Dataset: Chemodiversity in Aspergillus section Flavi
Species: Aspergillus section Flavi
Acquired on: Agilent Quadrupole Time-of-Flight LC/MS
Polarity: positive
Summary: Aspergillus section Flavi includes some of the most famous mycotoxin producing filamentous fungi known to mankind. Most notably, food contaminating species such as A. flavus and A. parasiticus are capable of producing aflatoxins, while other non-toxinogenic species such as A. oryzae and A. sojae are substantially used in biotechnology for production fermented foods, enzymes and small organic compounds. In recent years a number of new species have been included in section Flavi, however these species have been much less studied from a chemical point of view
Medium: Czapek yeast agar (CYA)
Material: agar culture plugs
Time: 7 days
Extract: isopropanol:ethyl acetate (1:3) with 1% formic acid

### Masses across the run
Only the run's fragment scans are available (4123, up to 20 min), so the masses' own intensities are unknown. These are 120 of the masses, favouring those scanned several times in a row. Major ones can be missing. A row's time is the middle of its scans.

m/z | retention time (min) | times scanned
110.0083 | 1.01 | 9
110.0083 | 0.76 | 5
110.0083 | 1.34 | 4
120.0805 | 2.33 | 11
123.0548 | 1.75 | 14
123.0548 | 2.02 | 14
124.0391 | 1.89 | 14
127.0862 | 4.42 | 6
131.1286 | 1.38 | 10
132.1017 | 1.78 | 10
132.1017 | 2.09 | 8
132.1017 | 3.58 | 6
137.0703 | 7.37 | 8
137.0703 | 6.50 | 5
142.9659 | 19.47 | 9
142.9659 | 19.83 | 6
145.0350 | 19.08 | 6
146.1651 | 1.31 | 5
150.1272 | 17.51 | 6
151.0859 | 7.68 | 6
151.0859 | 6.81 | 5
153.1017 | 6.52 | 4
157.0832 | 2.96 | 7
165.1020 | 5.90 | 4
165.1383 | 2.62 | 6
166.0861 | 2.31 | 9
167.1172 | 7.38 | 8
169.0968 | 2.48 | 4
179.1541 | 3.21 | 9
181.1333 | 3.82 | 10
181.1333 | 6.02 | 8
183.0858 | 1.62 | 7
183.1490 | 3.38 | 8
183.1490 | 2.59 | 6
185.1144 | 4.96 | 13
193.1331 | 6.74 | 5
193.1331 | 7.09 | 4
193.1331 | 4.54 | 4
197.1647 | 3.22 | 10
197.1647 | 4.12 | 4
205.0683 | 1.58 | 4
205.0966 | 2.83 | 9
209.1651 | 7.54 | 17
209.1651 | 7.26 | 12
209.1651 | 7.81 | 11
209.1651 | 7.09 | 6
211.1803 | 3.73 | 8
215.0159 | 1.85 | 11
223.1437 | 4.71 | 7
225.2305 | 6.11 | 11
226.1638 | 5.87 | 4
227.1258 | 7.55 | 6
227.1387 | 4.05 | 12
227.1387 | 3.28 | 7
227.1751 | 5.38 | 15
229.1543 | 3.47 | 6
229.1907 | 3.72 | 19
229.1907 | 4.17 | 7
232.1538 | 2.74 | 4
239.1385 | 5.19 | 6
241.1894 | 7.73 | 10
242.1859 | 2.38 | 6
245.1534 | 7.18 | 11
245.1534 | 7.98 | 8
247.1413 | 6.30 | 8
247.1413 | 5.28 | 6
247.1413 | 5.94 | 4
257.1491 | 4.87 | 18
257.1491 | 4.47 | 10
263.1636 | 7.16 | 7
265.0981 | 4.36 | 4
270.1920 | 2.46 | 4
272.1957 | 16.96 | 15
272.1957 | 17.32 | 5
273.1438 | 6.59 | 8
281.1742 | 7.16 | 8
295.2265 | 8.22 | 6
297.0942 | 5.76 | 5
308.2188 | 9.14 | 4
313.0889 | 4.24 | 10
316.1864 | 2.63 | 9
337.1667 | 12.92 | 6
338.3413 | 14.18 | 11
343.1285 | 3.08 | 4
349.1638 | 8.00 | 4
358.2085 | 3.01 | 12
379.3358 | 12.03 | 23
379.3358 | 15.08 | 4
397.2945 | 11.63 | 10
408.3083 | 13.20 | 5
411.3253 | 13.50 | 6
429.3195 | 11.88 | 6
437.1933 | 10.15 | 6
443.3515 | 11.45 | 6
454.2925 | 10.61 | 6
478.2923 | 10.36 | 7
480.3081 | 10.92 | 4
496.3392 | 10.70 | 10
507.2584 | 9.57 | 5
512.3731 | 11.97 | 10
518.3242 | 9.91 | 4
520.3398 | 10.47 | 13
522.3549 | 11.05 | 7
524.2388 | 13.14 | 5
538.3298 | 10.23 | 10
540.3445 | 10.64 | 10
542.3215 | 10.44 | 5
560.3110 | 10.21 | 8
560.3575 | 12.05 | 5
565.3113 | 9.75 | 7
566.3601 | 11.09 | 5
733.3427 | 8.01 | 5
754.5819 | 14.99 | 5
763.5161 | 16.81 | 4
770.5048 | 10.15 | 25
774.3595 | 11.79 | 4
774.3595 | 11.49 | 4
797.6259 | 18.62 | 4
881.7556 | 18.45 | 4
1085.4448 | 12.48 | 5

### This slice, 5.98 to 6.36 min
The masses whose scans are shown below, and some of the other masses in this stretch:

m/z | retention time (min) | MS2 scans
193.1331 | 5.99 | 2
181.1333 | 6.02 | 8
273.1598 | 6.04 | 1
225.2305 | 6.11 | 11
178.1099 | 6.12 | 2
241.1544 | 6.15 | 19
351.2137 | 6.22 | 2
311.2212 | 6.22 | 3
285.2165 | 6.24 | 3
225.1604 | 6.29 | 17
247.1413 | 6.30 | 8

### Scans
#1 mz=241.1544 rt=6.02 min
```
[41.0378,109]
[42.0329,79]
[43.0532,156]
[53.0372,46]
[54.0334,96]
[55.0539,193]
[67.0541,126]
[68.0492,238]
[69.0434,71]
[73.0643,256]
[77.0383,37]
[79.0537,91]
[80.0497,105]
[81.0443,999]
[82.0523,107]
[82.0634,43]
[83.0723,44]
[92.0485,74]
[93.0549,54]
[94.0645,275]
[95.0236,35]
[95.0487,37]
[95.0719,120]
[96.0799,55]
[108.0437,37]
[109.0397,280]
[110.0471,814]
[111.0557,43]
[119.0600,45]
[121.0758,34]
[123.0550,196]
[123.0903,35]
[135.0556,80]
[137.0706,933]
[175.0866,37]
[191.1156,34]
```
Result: Ion C12H21N2O3+, likely [M+H]+ of C12H20N2O3; structure open. Confidence 0.93. Likely class: Diazines.
Assigned peaks: 41.0378 C3H5+ | 42.0329 C2H4N+ | 43.0532 C3H7+ | 54.0334 C3H4N+ | 55.0539 C4H7+ | 67.0541 C5H7+ | 68.0492 C4H6N+ | 73.0643 C4H9O+ | 79.0537 C6H7+ | 80.0497 C5H6N+ | 81.0443 C4H5N2+ | 92.0485 C6H6N+ | 93.0549 C3H9O3+ | 94.0645 C6H8N+ | 96.0799 C6H10N+ | 109.0397 C5H5N2O+ | 110.0471 C5H6N2O+• | 111.0557 C5H7N2O+ | 119.0600 C7H7N2+ | 123.0550 C6H7N2O+ | 137.0706 C7H9N2O+
Chance of each structure for C12H20N2O3 [M+H]+: CCC(C)(O)c1cnc(CC(C)C)c(=O)n1O, p=23% | Neohydroxyaspergillic Acid, CC(C)Cc1ncc(C(O)C(C)C)n(O)c1=O, p=19% | other, p=58%

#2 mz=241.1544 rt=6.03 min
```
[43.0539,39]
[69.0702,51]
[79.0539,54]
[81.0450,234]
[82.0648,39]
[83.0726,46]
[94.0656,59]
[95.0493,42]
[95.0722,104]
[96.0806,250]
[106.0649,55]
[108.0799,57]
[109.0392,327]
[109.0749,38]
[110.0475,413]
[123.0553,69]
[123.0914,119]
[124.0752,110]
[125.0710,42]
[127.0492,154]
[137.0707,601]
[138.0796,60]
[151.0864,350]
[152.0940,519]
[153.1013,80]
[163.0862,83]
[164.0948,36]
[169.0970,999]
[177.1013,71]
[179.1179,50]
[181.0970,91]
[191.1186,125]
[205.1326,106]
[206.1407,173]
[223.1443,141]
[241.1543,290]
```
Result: Ion C12H21N2O3+, likely [M+H]+ of C12H20N2O3; structure open. Confidence 0.97. Likely class: Diazines.
Assigned peaks: 69.0702 C5H9+ | 79.0539 C6H7+ | 81.0450 C4H5N2+ | 94.0656 C6H8N+ | 95.0493 C6H7O+ | 96.0806 C6H10N+ | 106.0649 C7H8N+ | 108.0799 C7H10N+ | 109.0392 C5H5N2O+ | 110.0475 C5H6N2O+• | 123.0553 C6H7N2O+ | 123.0914 C7H11N2+ | 124.0752 C7H10NO+ | 125.0710 C6H9N2O+ | 127.0492 C5H7N2O2+ | 137.0707 C7H9N2O+ | 151.0864 C8H11N2O+ loss of C4H10O2 | 152.0940 C8H12N2O+• | 153.1013 C8H13N2O+ loss of C4H8O2 | 163.0862 C9H11N2O+ | 169.0970 C8H13N2O2+ loss of C4H8O | 177.1013 C10H13N2O+ | 179.1179 C10H15N2O+ loss of C2H6O2 | 181.0970 C9H13N2O2+ loss of C3H8O | 205.1326 C12H17N2O+ loss of 2 H2O | 206.1407 C12H18N2O+• | 223.1443 C12H19N2O2+ loss of H2O | 241.1543 C12H21N2O3+ (precursor)
Chance of each structure for C12H20N2O3 [M+H]+: Neohydroxyaspergillic Acid, CC(C)Cc1ncc(C(O)C(C)C)n(O)c1=O, p=19% | CCC(C)(O)c1cnc(CC(C)C)c(=O)n1O, p=16% | other, p=65%

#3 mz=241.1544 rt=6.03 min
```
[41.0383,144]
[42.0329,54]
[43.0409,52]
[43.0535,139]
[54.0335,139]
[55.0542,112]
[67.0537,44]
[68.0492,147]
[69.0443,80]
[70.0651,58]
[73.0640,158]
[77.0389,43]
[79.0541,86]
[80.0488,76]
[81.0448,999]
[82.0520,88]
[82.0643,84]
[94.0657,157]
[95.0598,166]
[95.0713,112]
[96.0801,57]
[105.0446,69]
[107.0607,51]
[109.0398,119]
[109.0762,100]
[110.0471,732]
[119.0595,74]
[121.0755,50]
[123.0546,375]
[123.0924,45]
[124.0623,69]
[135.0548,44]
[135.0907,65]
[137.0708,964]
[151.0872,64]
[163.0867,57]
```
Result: Ion C12H21N2O3+, likely [M+H]+ of C12H20N2O3; structure open. Confidence 0.94. Likely class: Diazines.
Assigned peaks: 41.0383 C3H5+ | 42.0329 C2H4N+ | 43.0535 C3H7+ | 54.0335 C3H4N+ | 55.0542 C4H7+ | 67.0537 C5H7+ | 68.0492 C4H6N+ | 69.0443 C3H5N2+ | 70.0651 C4H8N+ | 73.0640 C4H9O+ | 77.0389 C6H5+ | 79.0541 C6H7+ | 80.0488 C5H6N+ | 81.0448 C4H5N2+ | 82.0643 C5H8N+ | 94.0657 C6H8N+ | 95.0598 C5H7N2+ | 96.0801 C6H10N+ | 105.0446 C6H5N2+ | 107.0607 C6H7N2+ | 109.0398 C5H5N2O+ | 109.0762 C6H9N2+ | 110.0471 C5H6N2O+• | 119.0595 C7H7N2+ | 121.0755 C7H9N2+ | 123.0546 C6H7N2O+ | 135.0907 C8H11N2+ | 137.0708 C7H9N2O+ | 163.0867 C9H11N2O+
Chance of each structure for C12H20N2O3 [M+H]+: CCC(C)(O)c1cnc(CC(C)C)c(=O)n1O, p=23% | Neohydroxyaspergillic Acid, CC(C)Cc1ncc(C(O)C(C)C)n(O)c1=O, p=19% | other, p=58%

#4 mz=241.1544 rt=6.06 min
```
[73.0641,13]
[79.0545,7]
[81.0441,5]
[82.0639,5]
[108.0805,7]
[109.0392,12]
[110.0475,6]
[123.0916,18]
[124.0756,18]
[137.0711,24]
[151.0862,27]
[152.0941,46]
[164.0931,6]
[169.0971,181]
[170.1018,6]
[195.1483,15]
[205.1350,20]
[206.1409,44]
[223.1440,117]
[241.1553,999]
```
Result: Ion C12H21N2O3+, likely [M+H]+ of C12H20N2O3; structure open. Confidence 0.98. Likely class: Diazines.
Assigned peaks: 73.0641 C4H9O+ | 108.0805 C7H10N+ | 109.0392 C5H5N2O+ | 123.0916 C7H11N2+ | 124.0756 C7H10NO+ | 137.0711 C7H9N2O+ | 151.0862 C8H11N2O+ loss of C4H10O2 | 152.0941 C8H12N2O+• | 169.0971 C8H13N2O2+ loss of C4H8O | 195.1483 C11H19N2O+ loss of CH2O2 | 206.1409 C12H18N2O+• | 223.1440 C12H19N2O2+ loss of H2O | 241.1553 C12H21N2O3+ (precursor)
Chance of each structure for C12H20N2O3 [M+H]+: CC(C)Cc1ncc(C(O)C(C)C)[n+]([O-])c1O, p=29% | CCC(C)(O)c1cnc(CC(C)C)c(=O)n1O, p=14% | other, p=57%

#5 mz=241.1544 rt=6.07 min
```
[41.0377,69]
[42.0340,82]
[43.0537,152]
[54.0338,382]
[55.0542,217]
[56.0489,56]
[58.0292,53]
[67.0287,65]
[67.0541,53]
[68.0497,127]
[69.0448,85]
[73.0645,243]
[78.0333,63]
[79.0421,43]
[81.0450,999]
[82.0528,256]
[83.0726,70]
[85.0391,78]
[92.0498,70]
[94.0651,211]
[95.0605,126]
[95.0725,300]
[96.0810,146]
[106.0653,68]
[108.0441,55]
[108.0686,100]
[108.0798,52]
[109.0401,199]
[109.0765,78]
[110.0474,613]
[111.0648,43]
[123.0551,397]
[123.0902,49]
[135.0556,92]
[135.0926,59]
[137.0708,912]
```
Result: Ion C12H21N2O3+, likely [M+H]+ of C12H20N2O3; structure open. Confidence 0.92.
Assigned peaks: 41.0377 C3H5+ | 42.0340 C2H4N+ | 43.0537 C3H7+ | 54.0338 C3H4N+ | 55.0542 C4H7+ | 56.0489 C3H6N+ | 58.0292 C2H4NO+ | 67.0287 C3H3N2+ | 67.0541 C5H7+ | 68.0497 C4H6N+ | 69.0448 C3H5N2+ | 73.0645 C4H9O+ | 78.0333 C5H4N+ | 81.0450 C4H5N2+ | 85.0391 C3H5N2O+ | 92.0498 C6H6N+ | 94.0651 C6H8N+ | 95.0605 C5H7N2+ | 96.0810 C6H10N+ | 106.0653 C7H8N+ | 108.0441 C6H6NO+ | 108.0686 C6H8N2+• | 108.0798 C7H10N+ | 109.0401 C5H5N2O+ | 109.0765 C6H9N2+ | 110.0474 C5H6N2O+• | 123.0551 C6H7N2O+ | 137.0708 C7H9N2O+
Chance of each structure for C12H20N2O3 [M+H]+: CCC(C)(O)c1cnc(CC(C)C)c(=O)n1O, p=23% | Neohydroxyaspergillic Acid, CC(C)Cc1ncc(C(O)C(C)C)n(O)c1=O, p=19% | other, p=58%

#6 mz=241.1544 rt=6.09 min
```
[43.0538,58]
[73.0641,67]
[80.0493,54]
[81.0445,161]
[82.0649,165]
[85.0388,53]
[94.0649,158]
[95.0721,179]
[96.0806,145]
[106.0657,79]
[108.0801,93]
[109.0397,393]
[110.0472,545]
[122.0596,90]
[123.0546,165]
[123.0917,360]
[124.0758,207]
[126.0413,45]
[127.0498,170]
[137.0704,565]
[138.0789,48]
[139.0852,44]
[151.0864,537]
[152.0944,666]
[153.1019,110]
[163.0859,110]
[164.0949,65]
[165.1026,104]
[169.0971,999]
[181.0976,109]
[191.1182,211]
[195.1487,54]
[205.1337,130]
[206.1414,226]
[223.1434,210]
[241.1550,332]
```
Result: Ion C12H21N2O3+, likely [M+H]+ of C12H20N2O3; structure open. Confidence 0.97. Likely class: Diazines.
Assigned peaks: 43.0538 C3H7+ | 73.0641 C4H9O+ | 80.0493 C5H6N+ | 81.0445 C4H5N2+ | 82.0649 C5H8N+ | 85.0388 C3H5N2O+ | 94.0649 C6H8N+ | 96.0806 C6H10N+ | 106.0657 C7H8N+ | 108.0801 C7H10N+ | 109.0397 C5H5N2O+ | 110.0472 C5H6N2O+• | 122.0596 C7H8NO+ | 123.0546 C6H7N2O+ | 123.0917 C7H11N2+ | 124.0758 C7H10NO+ | 127.0498 C5H7N2O2+ | 137.0704 C7H9N2O+ | 151.0864 C8H11N2O+ loss of C4H10O2 | 152.0944 C8H12N2O+• | 153.1019 C8H13N2O+ loss of C4H8O2 | 163.0859 C9H11N2O+ | 165.1026 C9H13N2O+ loss of C3H8O2 | 169.0971 C8H13N2O2+ loss of C4H8O | 181.0976 C9H13N2O2+ loss of C3H8O | 191.1182 C11H15N2O+ | 195.1487 C11H19N2O+ loss of CH2O2 | 205.1337 C12H17N2O+ loss of 2 H2O | 206.1414 C12H18N2O+• | 223.1434 C12H19N2O2+ loss of H2O | 241.1550 C12H21N2O3+ (precursor)
Chance of each structure for C12H20N2O3 [M+H]+: Neohydroxyaspergillic Acid, CC(C)Cc1ncc(C(O)C(C)C)n(O)c1=O, p=19% | CCC(C)(O)c1cnc(CC(C)C)c(=O)n1O, p=16% | other, p=65%

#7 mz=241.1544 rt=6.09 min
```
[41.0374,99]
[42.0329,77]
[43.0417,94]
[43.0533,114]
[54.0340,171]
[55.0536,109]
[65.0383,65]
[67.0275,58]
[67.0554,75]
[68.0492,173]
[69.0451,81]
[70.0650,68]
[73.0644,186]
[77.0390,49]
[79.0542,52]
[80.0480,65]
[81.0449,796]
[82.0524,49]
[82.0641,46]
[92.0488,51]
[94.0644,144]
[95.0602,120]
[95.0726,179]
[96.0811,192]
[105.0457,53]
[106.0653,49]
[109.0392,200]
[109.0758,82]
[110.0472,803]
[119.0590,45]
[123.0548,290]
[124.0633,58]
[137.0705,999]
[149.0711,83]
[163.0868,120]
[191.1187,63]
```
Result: Ion C12H21N2O3+, likely [M+H]+ of C12H20N2O3; structure open. Confidence 0.93.
Assigned peaks: 42.0329 C2H4N+ | 43.0533 C3H7+ | 54.0340 C3H4N+ | 55.0536 C4H7+ | 65.0383 C5H5+ | 68.0492 C4H6N+ | 69.0451 C3H5N2+ | 70.0650 C4H8N+ | 73.0644 C4H9O+ | 77.0390 C6H5+ | 79.0542 C6H7+ | 81.0449 C4H5N2+ | 82.0641 C5H8N+ | 92.0488 C6H6N+ | 94.0644 C6H8N+ | 95.0602 C5H7N2+ | 96.0811 C6H10N+ | 106.0653 C7H8N+ | 109.0392 C5H5N2O+ | 109.0758 C6H9N2+ | 110.0472 C5H6N2O+• | 123.0548 C6H7N2O+ | 137.0705 C7H9N2O+ | 163.0868 C9H11N2O+
Chance of each structure for C12H20N2O3 [M+H]+: CCC(C)(O)c1cnc(CC(C)C)c(=O)n1O, p=23% | Neohydroxyaspergillic Acid, CC(C)Cc1ncc(C(O)C(C)C)n(O)c1=O, p=19% | other, p=58%

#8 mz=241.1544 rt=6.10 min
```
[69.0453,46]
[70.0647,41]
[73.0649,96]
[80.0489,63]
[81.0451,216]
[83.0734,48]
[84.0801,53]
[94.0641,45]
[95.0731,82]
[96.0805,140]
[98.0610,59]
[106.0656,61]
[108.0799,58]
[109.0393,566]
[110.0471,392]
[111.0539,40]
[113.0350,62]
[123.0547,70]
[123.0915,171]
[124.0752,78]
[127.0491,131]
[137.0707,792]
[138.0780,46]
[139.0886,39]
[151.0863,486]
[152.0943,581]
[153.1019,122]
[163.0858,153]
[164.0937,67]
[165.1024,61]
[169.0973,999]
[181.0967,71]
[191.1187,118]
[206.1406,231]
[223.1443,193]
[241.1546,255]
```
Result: Ion C12H21N2O3+, likely [M+H]+ of C12H20N2O3; structure open. Confidence 0.97. Likely class: Diazines.
Assigned peaks: 69.0453 C3H5N2+ | 70.0647 C4H8N+ | 73.0649 C4H9O+ | 80.0489 C5H6N+ | 81.0451 C4H5N2+ | 84.0801 C5H10N+ | 94.0641 C6H8N+ | 96.0805 C6H10N+ | 106.0656 C7H8N+ | 108.0799 C7H10N+ | 109.0393 C5H5N2O+ | 110.0471 C5H6N2O+• | 113.0350 C4H5N2O2+ | 123.0547 C6H7N2O+ | 123.0915 C7H11N2+ | 124.0752 C7H10NO+ | 127.0491 C5H7N2O2+ | 137.0707 C7H9N2O+ | 151.0863 C8H11N2O+ loss of C4H10O2 | 152.0943 C8H12N2O+• | 153.1019 C8H13N2O+ loss of C4H8O2 | 163.0858 C9H11N2O+ | 165.1024 C9H13N2O+ loss of C3H8O2 | 169.0973 C8H13N2O2+ loss of C4H8O | 181.0967 C9H13N2O2+ loss of C3H8O | 206.1406 C12H18N2O+• | 223.1443 C12H19N2O2+ loss of H2O | 241.1546 C12H21N2O3+ (precursor)
Chance of each structure for C12H20N2O3 [M+H]+: Neohydroxyaspergillic Acid, CC(C)Cc1ncc(C(O)C(C)C)n(O)c1=O, p=19% | CCC(C)(O)c1cnc(CC(C)C)c(=O)n1O, p=16% | other, p=65%

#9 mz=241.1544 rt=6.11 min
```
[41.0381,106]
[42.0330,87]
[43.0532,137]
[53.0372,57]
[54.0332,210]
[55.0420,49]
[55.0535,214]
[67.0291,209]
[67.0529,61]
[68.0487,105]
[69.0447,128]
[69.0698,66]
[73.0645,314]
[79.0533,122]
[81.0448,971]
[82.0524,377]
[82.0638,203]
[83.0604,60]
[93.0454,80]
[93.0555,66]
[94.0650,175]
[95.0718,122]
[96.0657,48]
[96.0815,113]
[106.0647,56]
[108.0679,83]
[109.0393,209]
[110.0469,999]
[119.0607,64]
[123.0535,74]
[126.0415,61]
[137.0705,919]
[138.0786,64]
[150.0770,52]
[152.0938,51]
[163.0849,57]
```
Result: Ion C12H21N2O3+, likely [M+H]+ of C12H20N2O3; structure open. Confidence 0.93.
Assigned peaks: 41.0381 C3H5+ | 42.0330 C2H4N+ | 43.0532 C3H7+ | 54.0332 C3H4N+ | 55.0535 C4H7+ | 67.0291 C3H3N2+ | 68.0487 C4H6N+ | 69.0447 C3H5N2+ | 69.0698 C5H9+ | 73.0645 C4H9O+ | 79.0533 C6H7+ | 81.0448 C4H5N2+ | 83.0604 C4H7N2+ | 93.0454 C5H5N2+ | 94.0650 C6H8N+ | 96.0815 C6H10N+ | 106.0647 C7H8N+ | 109.0393 C5H5N2O+ | 110.0469 C5H6N2O+• | 119.0607 C7H7N2+ | 137.0705 C7H9N2O+
Chance of each structure for C12H20N2O3 [M+H]+: CCC(C)(O)c1cnc(CC(C)C)c(=O)n1O, p=23% | Neohydroxyaspergillic Acid, CC(C)Cc1ncc(C(O)C(C)C)n(O)c1=O, p=19% | other, p=58%

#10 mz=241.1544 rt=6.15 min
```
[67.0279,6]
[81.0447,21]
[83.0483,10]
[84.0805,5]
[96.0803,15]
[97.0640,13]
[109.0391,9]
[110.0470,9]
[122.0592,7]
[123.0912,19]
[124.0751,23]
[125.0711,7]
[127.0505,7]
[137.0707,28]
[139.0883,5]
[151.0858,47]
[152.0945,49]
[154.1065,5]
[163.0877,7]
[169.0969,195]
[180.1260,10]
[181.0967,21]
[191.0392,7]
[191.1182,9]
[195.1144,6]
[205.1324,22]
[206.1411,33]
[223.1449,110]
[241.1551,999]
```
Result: Ion C12H21N2O3+, likely [M+H]+ of C12H20N2O3; structure open. Confidence 0.97.
Assigned peaks: 81.0447 C4H5N2+ | 83.0483 C5H7O+ | 96.0803 C6H10N+ | 97.0640 C6H9O+ | 109.0391 C5H5N2O+ | 123.0912 C7H11N2+ | 124.0751 C7H10NO+ | 137.0707 C7H9N2O+ | 151.0858 C8H11N2O+ loss of C4H10O2 | 152.0945 C8H12N2O+• | 169.0969 C8H13N2O2+ loss of C4H8O | 181.0967 C9H13N2O2+ loss of C3H8O | 191.1182 C11H15N2O+ | 205.1324 C12H17N2O+ loss of 2 H2O | 206.1411 C12H18N2O+• | 241.1551 C12H21N2O3+ (precursor)
Chance of each structure for C12H20N2O3 [M+H]+: CC(C)Cc1ncc(C(O)C(C)C)[n+]([O-])c1O, p=29% | CCC(C)(O)c1cnc(CC(C)C)c(=O)n1O, p=14% | other, p=57%

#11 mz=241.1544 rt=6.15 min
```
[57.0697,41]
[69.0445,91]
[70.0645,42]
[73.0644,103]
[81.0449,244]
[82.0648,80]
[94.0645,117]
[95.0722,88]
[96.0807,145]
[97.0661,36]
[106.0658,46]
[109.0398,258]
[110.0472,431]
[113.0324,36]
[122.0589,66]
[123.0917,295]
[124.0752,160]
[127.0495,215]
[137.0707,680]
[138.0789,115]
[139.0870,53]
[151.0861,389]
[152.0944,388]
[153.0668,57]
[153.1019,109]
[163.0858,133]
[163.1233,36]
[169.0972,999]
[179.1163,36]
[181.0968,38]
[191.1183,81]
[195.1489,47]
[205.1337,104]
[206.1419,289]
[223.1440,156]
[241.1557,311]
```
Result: Ion C12H21N2O3+, likely [M+H]+ of C12H20N2O3; structure open. Confidence 0.97. Likely class: Diazines.
Assigned peaks: 57.0697 C4H9+ | 69.0445 C3H5N2+ | 70.0645 C4H8N+ | 73.0644 C4H9O+ | 81.0449 C4H5N2+ | 82.0648 C5H8N+ | 94.0645 C6H8N+ | 96.0807 C6H10N+ | 106.0658 C7H8N+ | 109.0398 C5H5N2O+ | 110.0472 C5H6N2O+• | 122.0589 C7H8NO+ | 123.0917 C7H11N2+ | 124.0752 C7H10NO+ | 127.0495 C5H7N2O2+ | 137.0707 C7H9N2O+ | 138.0789 C7H10N2O+• | 139.0870 C7H11N2O+ | 151.0861 C8H11N2O+ loss of C4H10O2 | 152.0944 C8H12N2O+• | 153.1019 C8H13N2O+ loss of C4H8O2 | 163.0858 C9H11N2O+ | 169.0972 C8H13N2O2+ loss of C4H8O | 191.1183 C11H15N2O+ | 195.1489 C11H19N2O+ loss of CH2O2 | 205.1337 C12H17N2O+ loss of 2 H2O | 206.1419 C12H18N2O+• | 223.1440 C12H19N2O2+ loss of H2O | 241.1557 C12H21N2O3+ (precursor)
Chance of each structure for C12H20N2O3 [M+H]+: Neohydroxyaspergillic Acid, CC(C)Cc1ncc(C(O)C(C)C)n(O)c1=O, p=19% | CCC(C)(O)c1cnc(CC(C)C)c(=O)n1O, p=16% | other, p=65%

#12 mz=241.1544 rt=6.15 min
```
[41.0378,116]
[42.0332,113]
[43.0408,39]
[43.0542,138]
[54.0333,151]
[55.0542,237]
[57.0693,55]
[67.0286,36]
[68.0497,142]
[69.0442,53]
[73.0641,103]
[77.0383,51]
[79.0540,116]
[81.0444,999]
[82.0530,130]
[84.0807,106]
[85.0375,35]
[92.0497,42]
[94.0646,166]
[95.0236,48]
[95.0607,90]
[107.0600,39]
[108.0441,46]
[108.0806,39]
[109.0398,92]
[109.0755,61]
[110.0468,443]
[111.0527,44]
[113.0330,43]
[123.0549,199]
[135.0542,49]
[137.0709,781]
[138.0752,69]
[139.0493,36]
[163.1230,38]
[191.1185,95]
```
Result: Ion C12H21N2O3+, likely [M+H]+ of C12H20N2O3; structure open. Confidence 0.92. Likely class: Diazines.
Assigned peaks: 41.0378 C3H5+ | 42.0332 C2H4N+ | 43.0542 C3H7+ | 54.0333 C3H4N+ | 55.0542 C4H7+ | 57.0693 C4H9+ | 68.0497 C4H6N+ | 69.0442 C3H5N2+ | 73.0641 C4H9O+ | 77.0383 C6H5+ | 79.0540 C6H7+ | 81.0444 C4H5N2+ | 84.0807 C5H10N+ | 92.0497 C6H6N+ | 94.0646 C6H8N+ | 95.0236 C4H3N2O+ | 95.0607 C5H7N2+ | 108.0441 C6H6NO+ | 109.0398 C5H5N2O+ | 109.0755 C6H9N2+ | 110.0468 C5H6N2O+• | 123.0549 C6H7N2O+ | 137.0709 C7H9N2O+
Chance of each structure for C12H20N2O3 [M+H]+: CCC(C)(O)c1cnc(CC(C)C)c(=O)n1O, p=23% | Neohydroxyaspergillic Acid, CC(C)Cc1ncc(C(O)C(C)C)n(O)c1=O, p=19% | other, p=58%

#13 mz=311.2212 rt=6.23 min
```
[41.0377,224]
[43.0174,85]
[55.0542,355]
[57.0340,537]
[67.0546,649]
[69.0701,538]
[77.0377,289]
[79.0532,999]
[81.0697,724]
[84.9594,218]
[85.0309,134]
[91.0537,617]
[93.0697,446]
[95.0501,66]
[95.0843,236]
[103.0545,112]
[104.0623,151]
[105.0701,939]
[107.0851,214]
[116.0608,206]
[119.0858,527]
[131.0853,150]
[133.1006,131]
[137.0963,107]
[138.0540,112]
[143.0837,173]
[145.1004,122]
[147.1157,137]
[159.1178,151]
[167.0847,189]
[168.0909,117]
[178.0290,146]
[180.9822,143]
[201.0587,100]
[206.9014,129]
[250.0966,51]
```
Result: Ion formula C18H31O4+; adduct and structure open. Confidence 1.00.
Assigned peaks: 41.0377 C3H5+ | 43.0174 C2H3O+ | 55.0542 C4H7+ | 57.0340 C3H5O+ | 67.0546 C5H7+ | 69.0701 C5H9+ | 77.0377 C6H5+ | 79.0532 C6H7+ | 81.0697 C6H9+ | 91.0537 C7H7+ | 93.0697 C7H9+ | 103.0545 C8H7+ | 104.0623 C8H8+• | 105.0701 C8H9+ | 107.0851 C8H11+ | 116.0608 C9H8+• | 119.0858 C9H11+ | 131.0853 C10H11+ | 133.1006 C10H13+ | 137.0963 C9H13O+ | 145.1004 C11H13+ | 147.1157 C11H15+ | 167.0847 C13H11+
Chance of each structure for C18H30O4 [M+H]+: Sterebin A, CC(=O)C=CC1C(C)(O)C(O)C(O)C2C(C)(C)CCCC21C, p=22% | other, p=78%

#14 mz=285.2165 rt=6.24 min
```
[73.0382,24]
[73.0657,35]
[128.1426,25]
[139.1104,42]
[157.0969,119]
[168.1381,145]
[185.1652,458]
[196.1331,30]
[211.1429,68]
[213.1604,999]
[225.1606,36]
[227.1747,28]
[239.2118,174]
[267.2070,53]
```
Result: Ion C15H29N2O3+, likely [M+H]+ of C15H28N2O3; structure open. Confidence 0.85.
Assigned peaks: 157.0969 C7H13N2O2+ | 168.1381 C10H18NO+ | 185.1652 C10H21N2O+ | 211.1429 C11H19N2O2+ loss of C4H10O | 213.1604 C11H21N2O2+ loss of C4H8O | 239.2118 C14H27N2O+ loss of CH2O2 | 267.2070 C15H27N2O2+ loss of H2O

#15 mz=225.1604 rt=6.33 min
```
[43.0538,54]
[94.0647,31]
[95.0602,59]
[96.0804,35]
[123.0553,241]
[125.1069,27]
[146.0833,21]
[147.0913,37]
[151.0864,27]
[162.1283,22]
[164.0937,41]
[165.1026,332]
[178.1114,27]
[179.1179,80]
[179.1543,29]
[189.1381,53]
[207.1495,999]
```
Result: Ion C12H21N2O2+, likely [M+H]+ of C12H20N2O2; structure open. Confidence 0.76.
Assigned peaks: 43.0538 C3H7+ | 95.0602 C5H7N2+ | 123.0553 C6H7N2O+ | 165.1026 C9H13N2O+ loss of C3H8O | 179.1179 C10H15N2O+ loss of C2H6O | 189.1381 C12H17N2+ loss of 2 H2O | 207.1495 C12H19N2O+ loss of H2O

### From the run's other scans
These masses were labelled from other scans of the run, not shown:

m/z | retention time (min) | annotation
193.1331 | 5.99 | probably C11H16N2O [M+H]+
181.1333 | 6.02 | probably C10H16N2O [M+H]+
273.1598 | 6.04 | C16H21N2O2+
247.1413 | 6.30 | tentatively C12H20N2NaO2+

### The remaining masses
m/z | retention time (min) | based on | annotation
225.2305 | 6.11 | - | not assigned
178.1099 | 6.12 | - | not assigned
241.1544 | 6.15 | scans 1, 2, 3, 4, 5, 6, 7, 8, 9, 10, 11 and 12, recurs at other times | probably C12H20N2O3 [M+H]+ (perhaps background, or a peak's tail)
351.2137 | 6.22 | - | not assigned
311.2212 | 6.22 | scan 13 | C18H31O4+
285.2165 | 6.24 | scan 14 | probably C15H28N2O3 [M+H]+
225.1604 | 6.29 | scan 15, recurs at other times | probably C12H20N2O2 [M+H]+ (perhaps background, or a peak's tail)